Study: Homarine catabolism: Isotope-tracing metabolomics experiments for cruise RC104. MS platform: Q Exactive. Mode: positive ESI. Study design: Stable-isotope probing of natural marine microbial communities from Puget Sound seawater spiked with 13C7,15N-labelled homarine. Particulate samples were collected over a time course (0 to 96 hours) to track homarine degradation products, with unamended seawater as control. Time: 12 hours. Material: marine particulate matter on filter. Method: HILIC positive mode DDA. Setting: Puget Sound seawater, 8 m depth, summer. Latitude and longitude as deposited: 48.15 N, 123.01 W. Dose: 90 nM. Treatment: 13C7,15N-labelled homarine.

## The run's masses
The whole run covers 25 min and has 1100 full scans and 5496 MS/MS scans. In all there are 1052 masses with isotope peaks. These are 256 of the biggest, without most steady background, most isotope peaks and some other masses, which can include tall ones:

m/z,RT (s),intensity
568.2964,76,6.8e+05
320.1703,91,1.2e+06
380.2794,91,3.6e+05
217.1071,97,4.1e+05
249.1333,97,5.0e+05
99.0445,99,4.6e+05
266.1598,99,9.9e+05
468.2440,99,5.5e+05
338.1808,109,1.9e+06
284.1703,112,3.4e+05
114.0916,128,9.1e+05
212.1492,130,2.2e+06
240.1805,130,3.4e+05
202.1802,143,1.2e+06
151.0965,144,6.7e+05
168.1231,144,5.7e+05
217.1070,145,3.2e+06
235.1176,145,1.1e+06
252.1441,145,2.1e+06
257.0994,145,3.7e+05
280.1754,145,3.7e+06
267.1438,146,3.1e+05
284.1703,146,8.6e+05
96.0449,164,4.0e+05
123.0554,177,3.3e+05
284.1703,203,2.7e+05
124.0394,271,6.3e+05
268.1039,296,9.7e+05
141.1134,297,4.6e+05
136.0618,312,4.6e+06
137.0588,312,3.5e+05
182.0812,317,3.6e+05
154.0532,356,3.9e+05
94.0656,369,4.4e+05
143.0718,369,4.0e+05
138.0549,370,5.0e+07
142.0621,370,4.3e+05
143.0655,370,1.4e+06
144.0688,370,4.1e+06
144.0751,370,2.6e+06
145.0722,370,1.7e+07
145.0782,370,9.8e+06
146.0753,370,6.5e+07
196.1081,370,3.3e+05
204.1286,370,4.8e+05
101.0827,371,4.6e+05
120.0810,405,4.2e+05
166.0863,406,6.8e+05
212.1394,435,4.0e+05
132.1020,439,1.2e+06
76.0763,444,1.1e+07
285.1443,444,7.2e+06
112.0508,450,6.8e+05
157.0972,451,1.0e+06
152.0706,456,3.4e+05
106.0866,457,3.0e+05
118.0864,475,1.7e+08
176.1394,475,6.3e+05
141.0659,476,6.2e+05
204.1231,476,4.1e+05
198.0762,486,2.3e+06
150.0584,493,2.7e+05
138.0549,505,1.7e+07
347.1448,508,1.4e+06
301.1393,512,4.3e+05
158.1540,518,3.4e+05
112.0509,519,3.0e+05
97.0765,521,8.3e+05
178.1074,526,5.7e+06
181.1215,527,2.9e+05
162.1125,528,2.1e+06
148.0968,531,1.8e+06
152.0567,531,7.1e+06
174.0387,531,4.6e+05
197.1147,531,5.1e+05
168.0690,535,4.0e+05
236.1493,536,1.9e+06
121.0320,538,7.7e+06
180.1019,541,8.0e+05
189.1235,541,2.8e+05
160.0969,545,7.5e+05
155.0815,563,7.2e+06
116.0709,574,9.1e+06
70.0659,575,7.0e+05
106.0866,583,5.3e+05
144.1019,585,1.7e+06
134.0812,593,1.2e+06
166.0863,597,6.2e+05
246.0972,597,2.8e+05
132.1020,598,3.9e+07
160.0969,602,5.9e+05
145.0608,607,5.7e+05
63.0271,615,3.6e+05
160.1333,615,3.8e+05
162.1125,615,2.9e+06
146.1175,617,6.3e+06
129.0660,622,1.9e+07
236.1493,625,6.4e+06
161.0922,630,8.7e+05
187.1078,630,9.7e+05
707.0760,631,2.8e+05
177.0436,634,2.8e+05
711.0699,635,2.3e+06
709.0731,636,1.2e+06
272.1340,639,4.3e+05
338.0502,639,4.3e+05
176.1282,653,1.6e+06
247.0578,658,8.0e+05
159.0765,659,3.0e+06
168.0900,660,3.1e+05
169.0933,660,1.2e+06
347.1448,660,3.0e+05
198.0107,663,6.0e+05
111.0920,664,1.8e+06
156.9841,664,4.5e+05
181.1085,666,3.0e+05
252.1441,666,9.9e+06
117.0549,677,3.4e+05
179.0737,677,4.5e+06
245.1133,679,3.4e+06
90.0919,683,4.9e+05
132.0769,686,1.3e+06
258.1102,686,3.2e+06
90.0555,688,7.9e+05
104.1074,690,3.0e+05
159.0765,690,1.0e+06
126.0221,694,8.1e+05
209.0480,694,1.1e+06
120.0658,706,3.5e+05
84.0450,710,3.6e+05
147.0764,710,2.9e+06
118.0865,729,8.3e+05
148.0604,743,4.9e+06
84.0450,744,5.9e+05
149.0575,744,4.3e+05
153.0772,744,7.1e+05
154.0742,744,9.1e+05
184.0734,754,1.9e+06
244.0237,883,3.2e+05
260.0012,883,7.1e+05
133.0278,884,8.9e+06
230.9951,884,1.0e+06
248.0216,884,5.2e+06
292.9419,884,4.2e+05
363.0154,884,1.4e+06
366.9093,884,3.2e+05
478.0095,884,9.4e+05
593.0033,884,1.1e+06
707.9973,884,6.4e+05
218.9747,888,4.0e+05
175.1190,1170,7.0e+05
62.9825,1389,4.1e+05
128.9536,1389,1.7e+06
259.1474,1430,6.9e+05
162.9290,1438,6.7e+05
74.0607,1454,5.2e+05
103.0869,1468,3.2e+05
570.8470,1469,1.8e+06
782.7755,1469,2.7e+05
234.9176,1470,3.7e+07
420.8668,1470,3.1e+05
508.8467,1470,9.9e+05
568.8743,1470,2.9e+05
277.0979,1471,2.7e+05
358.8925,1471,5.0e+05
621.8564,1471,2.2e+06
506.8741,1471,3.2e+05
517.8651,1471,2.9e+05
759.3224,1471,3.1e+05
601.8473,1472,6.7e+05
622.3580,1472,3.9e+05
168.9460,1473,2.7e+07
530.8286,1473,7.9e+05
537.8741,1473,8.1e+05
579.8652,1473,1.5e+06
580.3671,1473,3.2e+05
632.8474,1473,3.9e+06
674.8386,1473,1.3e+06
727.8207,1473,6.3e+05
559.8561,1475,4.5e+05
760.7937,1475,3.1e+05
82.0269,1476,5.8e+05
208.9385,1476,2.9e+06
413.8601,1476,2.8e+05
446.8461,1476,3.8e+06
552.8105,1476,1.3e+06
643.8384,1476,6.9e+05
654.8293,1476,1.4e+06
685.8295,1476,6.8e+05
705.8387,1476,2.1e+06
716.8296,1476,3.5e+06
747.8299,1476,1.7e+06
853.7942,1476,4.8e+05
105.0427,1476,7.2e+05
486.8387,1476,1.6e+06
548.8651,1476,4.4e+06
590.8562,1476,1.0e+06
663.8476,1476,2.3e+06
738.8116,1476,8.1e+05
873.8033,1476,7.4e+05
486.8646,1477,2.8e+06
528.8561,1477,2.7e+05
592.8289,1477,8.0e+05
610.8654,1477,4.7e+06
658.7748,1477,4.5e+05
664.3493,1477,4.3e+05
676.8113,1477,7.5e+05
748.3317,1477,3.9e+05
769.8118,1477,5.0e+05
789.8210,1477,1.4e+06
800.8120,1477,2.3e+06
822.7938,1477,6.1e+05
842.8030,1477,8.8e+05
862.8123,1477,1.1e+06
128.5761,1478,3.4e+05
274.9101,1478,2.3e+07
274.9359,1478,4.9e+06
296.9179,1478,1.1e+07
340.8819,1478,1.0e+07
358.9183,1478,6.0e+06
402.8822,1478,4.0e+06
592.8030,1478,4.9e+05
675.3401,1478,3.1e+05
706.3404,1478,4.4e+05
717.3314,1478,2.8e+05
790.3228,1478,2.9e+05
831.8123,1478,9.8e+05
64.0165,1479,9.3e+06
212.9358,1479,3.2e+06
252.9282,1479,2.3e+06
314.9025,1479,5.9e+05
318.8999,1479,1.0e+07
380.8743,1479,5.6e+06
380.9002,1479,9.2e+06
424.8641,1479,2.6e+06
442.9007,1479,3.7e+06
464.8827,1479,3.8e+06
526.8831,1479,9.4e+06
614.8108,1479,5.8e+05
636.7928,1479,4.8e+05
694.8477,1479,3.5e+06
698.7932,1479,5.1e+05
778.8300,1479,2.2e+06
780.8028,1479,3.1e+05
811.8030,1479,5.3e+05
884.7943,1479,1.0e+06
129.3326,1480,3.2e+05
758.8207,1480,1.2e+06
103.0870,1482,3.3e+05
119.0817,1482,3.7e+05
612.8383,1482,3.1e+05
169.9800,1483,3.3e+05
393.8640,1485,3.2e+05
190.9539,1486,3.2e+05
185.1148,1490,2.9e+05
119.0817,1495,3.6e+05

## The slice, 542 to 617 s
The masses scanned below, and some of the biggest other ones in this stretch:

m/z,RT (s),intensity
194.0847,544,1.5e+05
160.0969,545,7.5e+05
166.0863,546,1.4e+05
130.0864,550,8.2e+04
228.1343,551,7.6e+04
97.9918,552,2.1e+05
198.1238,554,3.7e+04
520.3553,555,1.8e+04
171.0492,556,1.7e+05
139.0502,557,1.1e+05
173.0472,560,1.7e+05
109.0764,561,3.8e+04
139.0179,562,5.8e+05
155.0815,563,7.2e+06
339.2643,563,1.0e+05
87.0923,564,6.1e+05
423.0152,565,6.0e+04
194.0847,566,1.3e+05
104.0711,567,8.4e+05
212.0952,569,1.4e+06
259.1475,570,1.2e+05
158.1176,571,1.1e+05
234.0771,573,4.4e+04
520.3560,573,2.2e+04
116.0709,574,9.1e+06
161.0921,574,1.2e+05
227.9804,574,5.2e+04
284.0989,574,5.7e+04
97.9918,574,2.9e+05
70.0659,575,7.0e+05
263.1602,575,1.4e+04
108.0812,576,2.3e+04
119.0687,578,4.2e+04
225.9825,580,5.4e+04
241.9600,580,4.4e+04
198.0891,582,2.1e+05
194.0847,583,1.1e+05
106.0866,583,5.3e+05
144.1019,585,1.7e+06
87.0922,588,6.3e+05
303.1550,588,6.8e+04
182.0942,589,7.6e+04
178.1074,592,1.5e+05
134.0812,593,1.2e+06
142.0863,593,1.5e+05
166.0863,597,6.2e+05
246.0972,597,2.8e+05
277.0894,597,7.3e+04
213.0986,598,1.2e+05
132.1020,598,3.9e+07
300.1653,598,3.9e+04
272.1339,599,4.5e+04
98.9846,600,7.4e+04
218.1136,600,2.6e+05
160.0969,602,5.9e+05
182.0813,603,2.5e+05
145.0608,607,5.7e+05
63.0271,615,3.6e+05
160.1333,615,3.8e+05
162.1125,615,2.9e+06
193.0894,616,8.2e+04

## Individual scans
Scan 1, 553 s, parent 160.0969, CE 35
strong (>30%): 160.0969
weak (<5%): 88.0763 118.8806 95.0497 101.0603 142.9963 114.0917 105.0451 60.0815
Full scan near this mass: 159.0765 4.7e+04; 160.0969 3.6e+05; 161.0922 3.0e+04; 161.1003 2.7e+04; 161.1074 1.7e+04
Likely formula C7H13NO3 ([M+H]+, ion C7H14NO3+).
Annotated peaks: 160.0969 = C7H14NO3+ (precursor) | 114.0917 = C6H12NO+ loss of CH2O2 | 101.0603 = C5H9O2+ loss of C2H5NO | 95.0497 = C6H7O+ | 88.0763 = C4H10NO+ loss of C3H4O2 | 60.0815 = C3H10N+

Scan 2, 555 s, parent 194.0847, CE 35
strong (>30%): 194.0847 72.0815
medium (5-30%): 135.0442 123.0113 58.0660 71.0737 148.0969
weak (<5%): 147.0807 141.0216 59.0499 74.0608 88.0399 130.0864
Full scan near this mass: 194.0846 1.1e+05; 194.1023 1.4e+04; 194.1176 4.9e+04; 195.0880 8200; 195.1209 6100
Tentative composition C7H16NO3S+.
Annotated peaks: 194.0847 = C7H16NO3S+ (precursor) | 148.0969 = C6H14NO3+ loss of CH2S | 123.0113 = C3H7O3S+ loss of C4H9N | 72.0815 = C4H10N+ | 59.0499 = C3H7O+ | 58.0660 = C3H8N+

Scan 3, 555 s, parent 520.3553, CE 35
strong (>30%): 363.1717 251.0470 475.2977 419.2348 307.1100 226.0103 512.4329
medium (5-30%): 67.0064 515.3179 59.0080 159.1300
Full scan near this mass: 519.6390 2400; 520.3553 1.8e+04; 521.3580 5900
Tentative composition C30H51NO4P+.
Annotated peaks: 475.2977 = C28H44O4P+ loss of C2H7N | 419.2348 = C24H36O4P+ | 307.1100 = C16H20O4P+ | 251.0470 = C12H12O4P+

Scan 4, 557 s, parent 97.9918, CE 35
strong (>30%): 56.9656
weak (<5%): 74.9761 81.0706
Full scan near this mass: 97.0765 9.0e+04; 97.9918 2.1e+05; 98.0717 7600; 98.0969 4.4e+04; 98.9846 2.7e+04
Reads as inorganic or metal-containing ion.

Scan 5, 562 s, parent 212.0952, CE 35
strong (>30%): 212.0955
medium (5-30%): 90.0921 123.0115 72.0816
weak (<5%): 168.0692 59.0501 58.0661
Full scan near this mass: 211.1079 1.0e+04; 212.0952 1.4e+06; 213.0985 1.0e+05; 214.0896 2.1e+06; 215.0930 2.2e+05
The ion is C7H18NO4S+. Class: Organic sulfonic acids and derivatives.
Annotated peaks: 212.0955 = C7H18NO4S+ (precursor) | 168.0692 = C5H14NO3S+ loss of C2H4O | 123.0115 = C3H7O3S+ loss of C4H11NO | 90.0921 = C4H12NO+ | 72.0816 = C4H10N+ | 59.0501 = C3H7O+ | 58.0661 = C3H8N+

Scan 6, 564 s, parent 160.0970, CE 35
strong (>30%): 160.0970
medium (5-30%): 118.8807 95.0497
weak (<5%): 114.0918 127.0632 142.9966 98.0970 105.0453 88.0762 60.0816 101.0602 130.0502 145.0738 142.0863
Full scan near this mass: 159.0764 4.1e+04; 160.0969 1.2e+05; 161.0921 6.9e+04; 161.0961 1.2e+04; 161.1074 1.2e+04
Likely formula C7H13NO3 ([M+H]+, ion C7H14NO3+).
Annotated peaks: 160.0970 = C7H14NO3+ (precursor) | 142.0863 = C7H12NO2+ loss of H2O | 130.0502 = C5H8NO3+ loss of C2H6 | 114.0918 = C6H12NO+ loss of CH2O2 | 101.0602 = C5H9O2+ loss of C2H5NO | 98.0970 = C6H12N+ loss of CH2O3 | 95.0497 = C6H7O+ | 88.0762 = C4H10NO+ loss of C3H4O2 | 60.0816 = C3H10N+
Candidates for C7H13NO3 [M+H]+, with the chance of each: Betonicine, C[N+]1(C)CC(O)CC1C(=O)[O-], p=0.34 | 4-hydroxy-1-methylpiperidine-2-carboxylic acid, CN1CCC(O)CC1C(=O)O, p=0.06 | 1-ethyl-4-hydroxypyrrolidine-2-carboxylic acid, CCN1CC(O)CC1C(=O)O, p=0.04 | other, p=0.56

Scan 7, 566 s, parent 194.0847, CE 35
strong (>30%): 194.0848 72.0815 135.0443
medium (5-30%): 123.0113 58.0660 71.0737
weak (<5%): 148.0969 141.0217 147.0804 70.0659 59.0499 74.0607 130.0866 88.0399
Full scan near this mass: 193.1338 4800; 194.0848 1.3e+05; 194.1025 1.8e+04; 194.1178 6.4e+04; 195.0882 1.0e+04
Tentative composition C7H16NO3S+.
Annotated peaks: 194.0848 = C7H16NO3S+ (precursor) | 148.0969 = C6H14NO3+ loss of CH2S | 123.0113 = C3H7O3S+ loss of C4H9N | 72.0815 = C4H10N+ | 70.0659 = C4H8N+ | 58.0660 = C3H8N+

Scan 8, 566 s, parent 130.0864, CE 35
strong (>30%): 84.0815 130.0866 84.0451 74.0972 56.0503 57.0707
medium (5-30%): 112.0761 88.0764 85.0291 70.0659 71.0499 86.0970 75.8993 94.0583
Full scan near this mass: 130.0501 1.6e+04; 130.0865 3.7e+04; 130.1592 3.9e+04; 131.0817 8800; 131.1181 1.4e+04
Likely formula C6H11NO2 ([M+H]+, ion C6H12NO2+). A better scan would help confirm this. The spectrum may be mixed.
Annotated peaks: 130.0866 = C6H12NO2+ (precursor) | 112.0761 = C6H10NO+ loss of H2O | 88.0764 = C4H10NO+ loss of C2H2O | 86.0970 = C5H12N+ loss of CO2 | 85.0291 = C4H5O2+ loss of C2H7N | 84.0815 = C5H10N+ loss of CH2O2 | 84.0451 = C4H6NO+ loss of C2H6O | 74.0972 = C4H12N+ loss of C2O2 | 71.0499 = C4H7O+ loss of C2H5NO | 70.0659 = C4H8N+ loss of C2H4O2 | 57.0707 = C4H9+ loss of C2H3NO2 | 56.0503 = C3H6N+ loss of C3H6O2

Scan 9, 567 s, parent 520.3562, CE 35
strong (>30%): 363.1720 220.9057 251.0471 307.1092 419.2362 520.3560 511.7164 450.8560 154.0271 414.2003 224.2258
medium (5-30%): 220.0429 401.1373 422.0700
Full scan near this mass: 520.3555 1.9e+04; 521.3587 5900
Tentative composition C30H51NO4P+. A better scan would help confirm this.

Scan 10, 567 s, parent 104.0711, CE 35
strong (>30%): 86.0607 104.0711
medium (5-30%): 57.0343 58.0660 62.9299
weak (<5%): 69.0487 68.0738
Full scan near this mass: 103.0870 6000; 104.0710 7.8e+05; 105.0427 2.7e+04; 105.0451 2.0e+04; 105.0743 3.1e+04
Likely 3-aminoisobutanoic acid, CC(CN)C(=O)O (C4H9NO2, [M+H]+).
Annotated peaks: 104.0711 = C4H10NO2+ (precursor) | 86.0607 = C4H8NO+ loss of H2O | 58.0660 = C3H8N+ loss of CH2O2 | 57.0343 = C3H5O+ loss of CH5NO
Candidates for C4H9NO2 [M+H]+, with the chance of each: 3-aminoisobutanoic acid, CC(CN)C(=O)O, p=0.80 | other, p=0.20

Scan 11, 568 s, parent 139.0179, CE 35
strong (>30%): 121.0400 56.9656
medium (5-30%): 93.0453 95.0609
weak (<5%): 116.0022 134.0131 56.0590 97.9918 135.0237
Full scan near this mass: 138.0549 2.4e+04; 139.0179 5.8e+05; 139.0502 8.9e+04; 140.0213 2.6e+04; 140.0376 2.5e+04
Likely calcium adduct ion: CaC4H7N2O+. A better scan would help confirm this.

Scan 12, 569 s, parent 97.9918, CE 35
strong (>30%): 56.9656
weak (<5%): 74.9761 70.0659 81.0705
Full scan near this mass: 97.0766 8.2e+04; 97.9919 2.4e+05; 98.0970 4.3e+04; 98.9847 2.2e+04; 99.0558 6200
Reads as inorganic or metal-containing ion.

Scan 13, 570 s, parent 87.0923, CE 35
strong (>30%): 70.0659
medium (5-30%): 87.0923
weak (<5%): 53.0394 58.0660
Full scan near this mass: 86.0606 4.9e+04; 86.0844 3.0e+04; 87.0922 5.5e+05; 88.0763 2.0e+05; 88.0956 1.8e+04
Likely formula C4H10N2 ([M+H]+, ion C4H11N2+).
Annotated peaks: 87.0923 = C4H11N2+ (precursor) | 70.0659 = C4H8N+ loss of NH3
Candidates for C4H10N2 [M+H]+, with the chance of each: 2-methylprop-1-ene-1,1-diamine, CC(C)=C(N)N, p=0.11 | 1-imino-2-methylpropan-2-amine, CC(C)(N)C=N, p=0.04 | but-3-ene-1,1-diamine, C=CCC(N)N, p=0.04 | 2-(methylideneamino)propan-2-amine, C=NC(C)(C)N, p=0.04 | pyrrolidin-3-amine, NC1CCNC1, p=0.03 | other, p=0.74

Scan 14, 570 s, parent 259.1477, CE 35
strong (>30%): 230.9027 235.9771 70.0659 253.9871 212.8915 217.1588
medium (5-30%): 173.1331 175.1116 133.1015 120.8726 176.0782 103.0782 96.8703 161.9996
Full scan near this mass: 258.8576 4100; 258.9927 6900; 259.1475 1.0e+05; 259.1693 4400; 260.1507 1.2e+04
By mass alone: 133.1015 C10H13+.

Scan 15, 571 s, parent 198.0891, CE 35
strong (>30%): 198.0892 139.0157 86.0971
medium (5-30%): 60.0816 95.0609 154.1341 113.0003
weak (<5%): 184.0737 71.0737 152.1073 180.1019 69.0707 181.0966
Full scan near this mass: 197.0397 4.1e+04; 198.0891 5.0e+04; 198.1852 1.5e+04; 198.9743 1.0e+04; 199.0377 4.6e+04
The ion is C6H17NO4P+.
Annotated peaks: 198.0892 = C6H17NO4P+ (precursor) | 184.0737 = C5H15NO4P+ loss of CH2 | 139.0157 = C3H8O4P+ loss of C3H9N | 113.0003 = CH6O4P+ loss of C5H11N | 86.0971 = C5H12N+ | 60.0816 = C3H10N+

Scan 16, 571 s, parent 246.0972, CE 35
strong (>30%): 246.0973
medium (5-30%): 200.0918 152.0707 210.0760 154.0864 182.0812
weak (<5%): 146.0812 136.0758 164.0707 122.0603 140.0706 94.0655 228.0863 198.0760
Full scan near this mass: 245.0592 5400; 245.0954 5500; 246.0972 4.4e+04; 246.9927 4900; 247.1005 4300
Tentatively Mycosporine glycine, COC1=C(NCC(=O)O)CC(O)(CO)CC1=O (C10H15NO6, [M+H]+). Class: Carboxylic acids and derivatives.
Annotated peaks: 246.0973 = C10H16NO6+ (precursor) | 210.0760 = C10H12NO4+ loss of 2 H2O | 200.0918 = C9H14NO4+ loss of CH2O2 | 198.0760 = C9H12NO4+ loss of CH4O2 | 182.0812 = C9H12NO3+ loss of CH2O2 + H2O | 164.0707 = C9H10NO2+ | 154.0864 = C8H12NO2+ loss of C2H4O4 | 152.0707 = C8H10NO2+ loss of C2H6O4 | 146.0812 = C6H12NO3+ | 140.0706 = C7H10NO2+ | 136.0758 = C8H10NO+ | 122.0603 = C7H8NO+ | 94.0655 = C6H8N+
Candidates for C10H15NO6 [M+H]+, with the chance of each: Mycosporine glycine, COC1=C(NCC(=O)O)CC(O)(CO)CC1=O, p=0.53 | other, p=0.47

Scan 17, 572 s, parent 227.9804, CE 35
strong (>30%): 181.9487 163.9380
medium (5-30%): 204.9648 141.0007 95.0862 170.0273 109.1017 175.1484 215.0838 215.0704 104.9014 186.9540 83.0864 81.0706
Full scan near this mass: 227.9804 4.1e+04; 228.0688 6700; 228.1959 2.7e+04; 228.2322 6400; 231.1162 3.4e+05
Not annotated. The spectrum may be mixed.

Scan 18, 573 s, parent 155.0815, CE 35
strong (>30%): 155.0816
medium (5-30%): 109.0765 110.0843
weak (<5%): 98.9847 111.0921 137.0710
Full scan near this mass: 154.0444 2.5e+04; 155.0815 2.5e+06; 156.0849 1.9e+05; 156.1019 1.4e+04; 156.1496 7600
Likely formula C7H10N2O2 ([M+H]+, ion C7H11N2O2+).
Annotated peaks: 155.0816 = C7H11N2O2+ (precursor) | 137.0710 = C7H9N2O+ loss of H2O | 111.0921 = C6H11N2+ loss of CO2 | 109.0765 = C6H9N2+ loss of CH2O2
Candidates for C7H10N2O2 [M+H]+, with the chance of each: 2-(3,5-dimethylimidazol-4-yl)acetic acid, Cc1ncn(C)c1CC(=O)O, p=0.10 | other, p=0.90

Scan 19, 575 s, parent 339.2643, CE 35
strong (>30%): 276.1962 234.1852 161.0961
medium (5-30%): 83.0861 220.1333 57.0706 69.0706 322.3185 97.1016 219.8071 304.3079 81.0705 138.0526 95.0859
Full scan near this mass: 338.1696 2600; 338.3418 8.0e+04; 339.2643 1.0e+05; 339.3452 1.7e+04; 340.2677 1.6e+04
By mass alone: 161.0961 C11H13O+, 97.1016 C7H13+, 95.0859 C7H11+, 83.0861 C6H11+, 81.0705 C6H9+, 69.0706 C5H9+.

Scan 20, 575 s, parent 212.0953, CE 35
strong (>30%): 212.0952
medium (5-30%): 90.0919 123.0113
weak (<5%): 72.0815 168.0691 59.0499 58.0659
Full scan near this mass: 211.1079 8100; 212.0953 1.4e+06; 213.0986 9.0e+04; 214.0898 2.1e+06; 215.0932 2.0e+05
The ion is C7H18NO4S+. Class: Organic sulfonic acids and derivatives.
Annotated peaks: 212.0952 = C7H18NO4S+ (precursor) | 168.0691 = C5H14NO3S+ loss of C2H4O | 123.0113 = C3H7O3S+ loss of C4H11NO | 90.0919 = C4H12NO+ | 72.0815 = C4H10N+ | 59.0499 = C3H7O+ | 58.0659 = C3H8N+

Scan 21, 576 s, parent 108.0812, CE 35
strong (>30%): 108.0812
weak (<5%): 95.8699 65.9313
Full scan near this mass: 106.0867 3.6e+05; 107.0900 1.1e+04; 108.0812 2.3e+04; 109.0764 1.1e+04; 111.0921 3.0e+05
Tentative composition C7H10N+. Possibly formed in the source.

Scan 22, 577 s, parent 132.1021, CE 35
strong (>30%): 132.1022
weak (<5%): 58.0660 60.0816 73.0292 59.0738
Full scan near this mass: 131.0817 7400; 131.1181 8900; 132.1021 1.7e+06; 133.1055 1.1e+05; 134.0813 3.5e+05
[M+H]+ of C6H13NO2; probably Beta-alanine betaine, C[N+](C)(C)CCC(=O)[O-] or a near isomer. Class: Organonitrogen compounds.
Annotated peaks: 132.1022 = C6H14NO2+ (precursor) | 73.0292 = C3H5O2+ loss of C3H9N | 60.0816 = C3H10N+ protonated trimethylamine | 58.0660 = C3H8N+ dimethyliminium

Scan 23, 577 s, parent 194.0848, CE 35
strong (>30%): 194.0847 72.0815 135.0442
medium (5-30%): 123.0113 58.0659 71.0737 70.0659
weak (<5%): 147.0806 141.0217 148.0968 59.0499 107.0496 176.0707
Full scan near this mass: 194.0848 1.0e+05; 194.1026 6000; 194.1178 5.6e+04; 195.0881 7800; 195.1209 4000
Tentative composition C7H16NO3S+.
Annotated peaks: 194.0847 = C7H16NO3S+ (precursor) | 123.0113 = C3H7O3S+ loss of C4H9N | 72.0815 = C4H10N+ | 70.0659 = C4H8N+ | 58.0659 = C3H8N+

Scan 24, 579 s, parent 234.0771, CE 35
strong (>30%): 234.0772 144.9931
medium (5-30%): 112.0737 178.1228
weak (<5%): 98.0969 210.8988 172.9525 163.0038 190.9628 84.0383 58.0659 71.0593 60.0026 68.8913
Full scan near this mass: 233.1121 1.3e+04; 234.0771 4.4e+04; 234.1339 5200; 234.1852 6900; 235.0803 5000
Tentatively C[N+](C)(CCO)CCCS(=O)(=O)[O-] (C7H17NO4S, [M+Na]+). Class: Organic sulfonic acids and derivatives.
Annotated peaks: 234.0772 = C7H17NNaO4S+ (precursor) | 163.0038 = C3H8NaO4S+ loss of C4H9N | 144.9931 = C3H6NaO3S+ loss of C4H11NO | 112.0737 = C4H11NNaO+ | 98.0969 = C6H12N+
Candidates for C7H17NO4S [M+Na]+, with the chance of each: C[N+](C)(CCO)CCCS(=O)(=O)[O-], p=0.52 | other, p=0.48

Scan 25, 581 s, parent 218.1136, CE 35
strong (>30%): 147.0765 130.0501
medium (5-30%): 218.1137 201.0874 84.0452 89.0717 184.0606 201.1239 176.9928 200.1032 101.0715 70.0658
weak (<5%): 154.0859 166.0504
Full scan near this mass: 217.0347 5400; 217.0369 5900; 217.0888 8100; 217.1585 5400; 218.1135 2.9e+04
Tentatively Alanyl-l-glutamine, CC(N)C(=O)NC(CCC(N)=O)C(=O)O or a related isomer (C8H15N3O4, [M+H]+). Class: Carboxylic acids and derivatives.
Annotated peaks: 218.1137 = C8H16N3O4+ (precursor) | 201.0874 = C8H13N2O4+ loss of NH3 | 200.1032 = C8H14N3O3+ loss of H2O | 147.0765 = C5H11N2O3+ loss of C3H5NO | 130.0501 = C5H8NO3+ loss of C3H8N2O | 101.0715 = C4H9N2O+ | 89.0717 = C3H9N2O+ | 84.0452 = C4H6NO+ | 70.0658 = C4H8N+

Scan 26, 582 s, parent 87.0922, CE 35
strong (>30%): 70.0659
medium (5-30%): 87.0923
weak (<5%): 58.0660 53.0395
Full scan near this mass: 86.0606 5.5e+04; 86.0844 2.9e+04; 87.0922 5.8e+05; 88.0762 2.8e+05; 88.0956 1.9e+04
Likely formula C4H10N2 ([M+H]+, ion C4H11N2+).
Annotated peaks: 87.0923 = C4H11N2+ (precursor) | 70.0659 = C4H8N+ loss of NH3
Candidates for C4H10N2 [M+H]+, with the chance of each: 2-methylprop-1-ene-1,1-diamine, CC(C)=C(N)N, p=0.11 | 1-imino-2-methylpropan-2-amine, CC(C)(N)C=N, p=0.04 | but-3-ene-1,1-diamine, C=CCC(N)N, p=0.04 | 2-(methylideneamino)propan-2-amine, C=NC(C)(C)N, p=0.04 | pyrrolidin-3-amine, NC1CCNC1, p=0.03 | other, p=0.74

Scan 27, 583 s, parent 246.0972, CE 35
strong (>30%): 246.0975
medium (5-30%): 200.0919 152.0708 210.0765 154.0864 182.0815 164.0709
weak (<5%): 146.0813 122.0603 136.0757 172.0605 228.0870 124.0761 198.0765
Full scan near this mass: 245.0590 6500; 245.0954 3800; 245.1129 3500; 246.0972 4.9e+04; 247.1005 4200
Tentatively Mycosporine glycine, COC1=C(NCC(=O)O)CC(O)(CO)CC1=O (C10H15NO6, [M+H]+). Class: Carboxylic acids and derivatives.
Annotated peaks: 246.0975 = C10H16NO6+ (precursor) | 228.0870 = C10H14NO5+ loss of H2O | 210.0765 = C10H12NO4+ loss of 2 H2O | 200.0919 = C9H14NO4+ loss of CH2O2 | 198.0765 = C9H12NO4+ loss of CH4O2 | 182.0815 = C9H12NO3+ loss of CH2O2 + H2O | 172.0605 = C7H10NO4+ loss of C3H6O2 | 164.0709 = C9H10NO2+ | 154.0864 = C8H12NO2+ loss of C2H4O4 | 152.0708 = C8H10NO2+ loss of C2H6O4 | 146.0813 = C6H12NO3+ | 136.0757 = C8H10NO+ | 124.0761 = C7H10NO+ | 122.0603 = C7H8NO+
Candidates for C10H15NO6 [M+H]+, with the chance of each: Mycosporine glycine, COC1=C(NCC(=O)O)CC(O)(CO)CC1=O, p=0.53 | other, p=0.47

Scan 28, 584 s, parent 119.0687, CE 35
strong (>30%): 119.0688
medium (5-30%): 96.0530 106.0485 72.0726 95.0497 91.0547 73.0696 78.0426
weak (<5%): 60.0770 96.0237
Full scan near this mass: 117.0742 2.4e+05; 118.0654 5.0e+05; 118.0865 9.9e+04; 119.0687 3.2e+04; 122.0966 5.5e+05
Tentative composition C8H8N+. What was isolated is the M+1 isotope of that ion.

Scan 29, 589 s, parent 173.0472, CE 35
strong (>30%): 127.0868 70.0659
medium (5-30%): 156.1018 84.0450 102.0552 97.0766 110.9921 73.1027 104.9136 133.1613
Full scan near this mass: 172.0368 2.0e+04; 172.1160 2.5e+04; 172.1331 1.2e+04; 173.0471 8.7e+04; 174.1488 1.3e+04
By mass alone: 97.0766 C5H9N2+, 84.0450 C4H6NO+. Commonly read as 84.0450 (glutamate or glutamine fragment), though other structures fit.

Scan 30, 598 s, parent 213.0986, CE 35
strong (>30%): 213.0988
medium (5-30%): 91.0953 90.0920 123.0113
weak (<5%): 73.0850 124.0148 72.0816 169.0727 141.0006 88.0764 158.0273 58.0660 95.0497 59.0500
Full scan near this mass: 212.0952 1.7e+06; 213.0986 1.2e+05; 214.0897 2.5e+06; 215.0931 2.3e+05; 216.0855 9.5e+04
The ion is C7H18NO4S+. Class: Organic sulfonic acids and derivatives. What was isolated is the M+1 isotope of that ion.

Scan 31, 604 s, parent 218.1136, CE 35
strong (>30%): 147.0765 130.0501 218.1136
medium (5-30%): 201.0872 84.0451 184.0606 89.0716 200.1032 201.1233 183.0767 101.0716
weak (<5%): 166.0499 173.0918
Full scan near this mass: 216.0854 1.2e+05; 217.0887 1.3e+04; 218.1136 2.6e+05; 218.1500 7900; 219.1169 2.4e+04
Putatively Alanyl-l-glutamine (C8H15N3O4, [M+H]+): NC(=O)CCC(NC(=O)C(C)N)C(=O)O.
Annotated peaks: 218.1136 = C8H16N3O4+ (precursor) | 201.0872 = C8H13N2O4+ loss of NH3 | 183.0767 = C8H11N2O3+ loss of H2O + NH3 | 173.0918 = C7H13N2O3+ loss of CH3NO | 147.0765 = C5H11N2O3+ loss of C3H5NO | 130.0501 = C5H8NO3+ (*C(CCC(N)=O)C(=O)O) | 101.0716 = C4H9N2O+ | 89.0716 = C3H9N2O+ | 84.0451 = C4H6NO+

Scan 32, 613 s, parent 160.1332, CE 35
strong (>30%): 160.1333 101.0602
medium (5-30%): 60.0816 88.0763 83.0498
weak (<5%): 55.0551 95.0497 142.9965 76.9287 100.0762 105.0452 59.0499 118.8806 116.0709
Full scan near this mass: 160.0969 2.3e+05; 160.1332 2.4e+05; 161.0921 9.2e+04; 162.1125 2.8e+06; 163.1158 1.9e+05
The ion is C8H18NO2+.
Annotated peaks: 160.1333 = C8H18NO2+ (precursor) | 101.0602 = C5H9O2+ loss of C3H9N | 100.0762 = C5H10NO+ loss of C3H8O | 88.0763 = C4H10NO+ loss of C4H8O | 83.0498 = C5H7O+ | 60.0816 = C3H10N+ | 59.0499 = C3H7O+ | 55.0551 = C4H7+

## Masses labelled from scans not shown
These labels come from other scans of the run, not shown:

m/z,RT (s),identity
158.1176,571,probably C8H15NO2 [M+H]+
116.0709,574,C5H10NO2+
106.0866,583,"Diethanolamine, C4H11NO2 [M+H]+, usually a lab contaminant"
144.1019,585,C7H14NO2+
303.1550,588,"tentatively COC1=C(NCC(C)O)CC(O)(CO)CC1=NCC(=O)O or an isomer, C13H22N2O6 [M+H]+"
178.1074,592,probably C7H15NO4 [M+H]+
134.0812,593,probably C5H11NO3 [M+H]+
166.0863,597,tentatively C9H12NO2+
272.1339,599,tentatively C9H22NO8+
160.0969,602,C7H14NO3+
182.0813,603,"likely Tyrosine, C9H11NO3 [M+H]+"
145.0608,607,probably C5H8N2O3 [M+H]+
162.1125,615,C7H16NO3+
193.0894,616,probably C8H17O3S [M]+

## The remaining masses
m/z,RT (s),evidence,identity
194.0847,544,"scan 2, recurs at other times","tentatively C7H16NO3S+ (perhaps background, or a peak's tail)"
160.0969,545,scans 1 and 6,probably C7H13NO3 [M+H]+
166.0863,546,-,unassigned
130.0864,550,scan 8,probably C6H11NO2 [M+H]+ (the spectrum may be mixed)
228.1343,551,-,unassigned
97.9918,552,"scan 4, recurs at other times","probably an inorganic or metal-containing ion (perhaps background, or a peak's tail)"
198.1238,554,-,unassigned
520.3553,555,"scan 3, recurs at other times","tentatively C30H51NO4P+ (perhaps background, or a peak's tail)"
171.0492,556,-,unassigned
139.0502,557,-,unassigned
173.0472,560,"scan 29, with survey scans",probably an isotope peak of 171.0492
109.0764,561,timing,probably an in-source fragment of the molecule that gives 155.0815 (C7H10N2O2)
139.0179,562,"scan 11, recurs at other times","probably a calcium adduct ion (perhaps background, or a peak's tail)"
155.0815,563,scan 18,probably C7H10N2O2 [M+H]+
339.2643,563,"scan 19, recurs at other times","unassigned (perhaps background, or a peak's tail)"
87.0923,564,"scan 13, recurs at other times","probably C4H10N2 [M+H]+ (perhaps background, or a peak's tail)"
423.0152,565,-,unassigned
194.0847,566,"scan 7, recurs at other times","tentatively C7H16NO3S+ (perhaps background, or a peak's tail)"
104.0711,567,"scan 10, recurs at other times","likely 3-aminoisobutanoic acid, C4H9NO2 [M+H]+ (perhaps background, or a peak's tail)"
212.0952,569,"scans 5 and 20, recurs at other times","C7H18NO4S+ (perhaps background, or a peak's tail)"
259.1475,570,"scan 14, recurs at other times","unassigned (perhaps background, or a peak's tail)"
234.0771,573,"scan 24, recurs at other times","tentatively C[N+](C)(CCO)CCCS(=O)(=O)[O-], C7H17NO4S [M+Na]+, usually a lab contaminant (perhaps background, or a peak's tail)"
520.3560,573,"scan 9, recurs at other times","tentatively C30H51NO4P+ (perhaps background, or a peak's tail)"
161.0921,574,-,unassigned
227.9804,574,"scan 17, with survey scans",probably an isotope peak of 225.9825
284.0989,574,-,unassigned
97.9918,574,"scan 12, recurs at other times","probably an inorganic or metal-containing ion (perhaps background, or a peak's tail)"
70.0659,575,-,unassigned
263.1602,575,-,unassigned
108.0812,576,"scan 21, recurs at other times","tentatively C7H10N+ (perhaps background, or a peak's tail)"
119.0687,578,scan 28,perhaps an isotope peak of C8H8N+
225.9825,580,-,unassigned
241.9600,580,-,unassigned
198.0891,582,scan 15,C6H17NO4P+
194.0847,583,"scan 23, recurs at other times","tentatively C7H16NO3S+ (perhaps background, or a peak's tail)"
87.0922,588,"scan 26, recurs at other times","probably C4H10N2 [M+H]+ (perhaps background, or a peak's tail)"
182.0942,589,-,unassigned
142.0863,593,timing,probably [M+H-2H2O]+ of the molecule that gives 178.1074 (C7H15NO4)
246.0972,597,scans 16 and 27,"tentatively Mycosporine glycine, C10H15NO6 [M+H]+"
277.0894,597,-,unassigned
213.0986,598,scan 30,perhaps an isotope peak of C7H18NO4S+
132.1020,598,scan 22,"likely Beta-alanine betaine or an isomer, C6H13NO2 [M+H]+"
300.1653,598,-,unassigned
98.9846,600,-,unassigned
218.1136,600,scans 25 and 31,"putatively Alanyl-l-glutamine, C8H15N3O4 [M+H]+"
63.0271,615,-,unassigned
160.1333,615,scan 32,C8H18NO2+

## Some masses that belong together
- At 563 s, 2 masses probably come from one molecule, C7H10N2O2: 155.0815 [M+H]+ and 109.0764 fragment.
- At 592 s, 2 masses probably come from one molecule, C7H15NO4: 178.1074 [M+H]+ and 142.0863 [M+H-2H2O]+.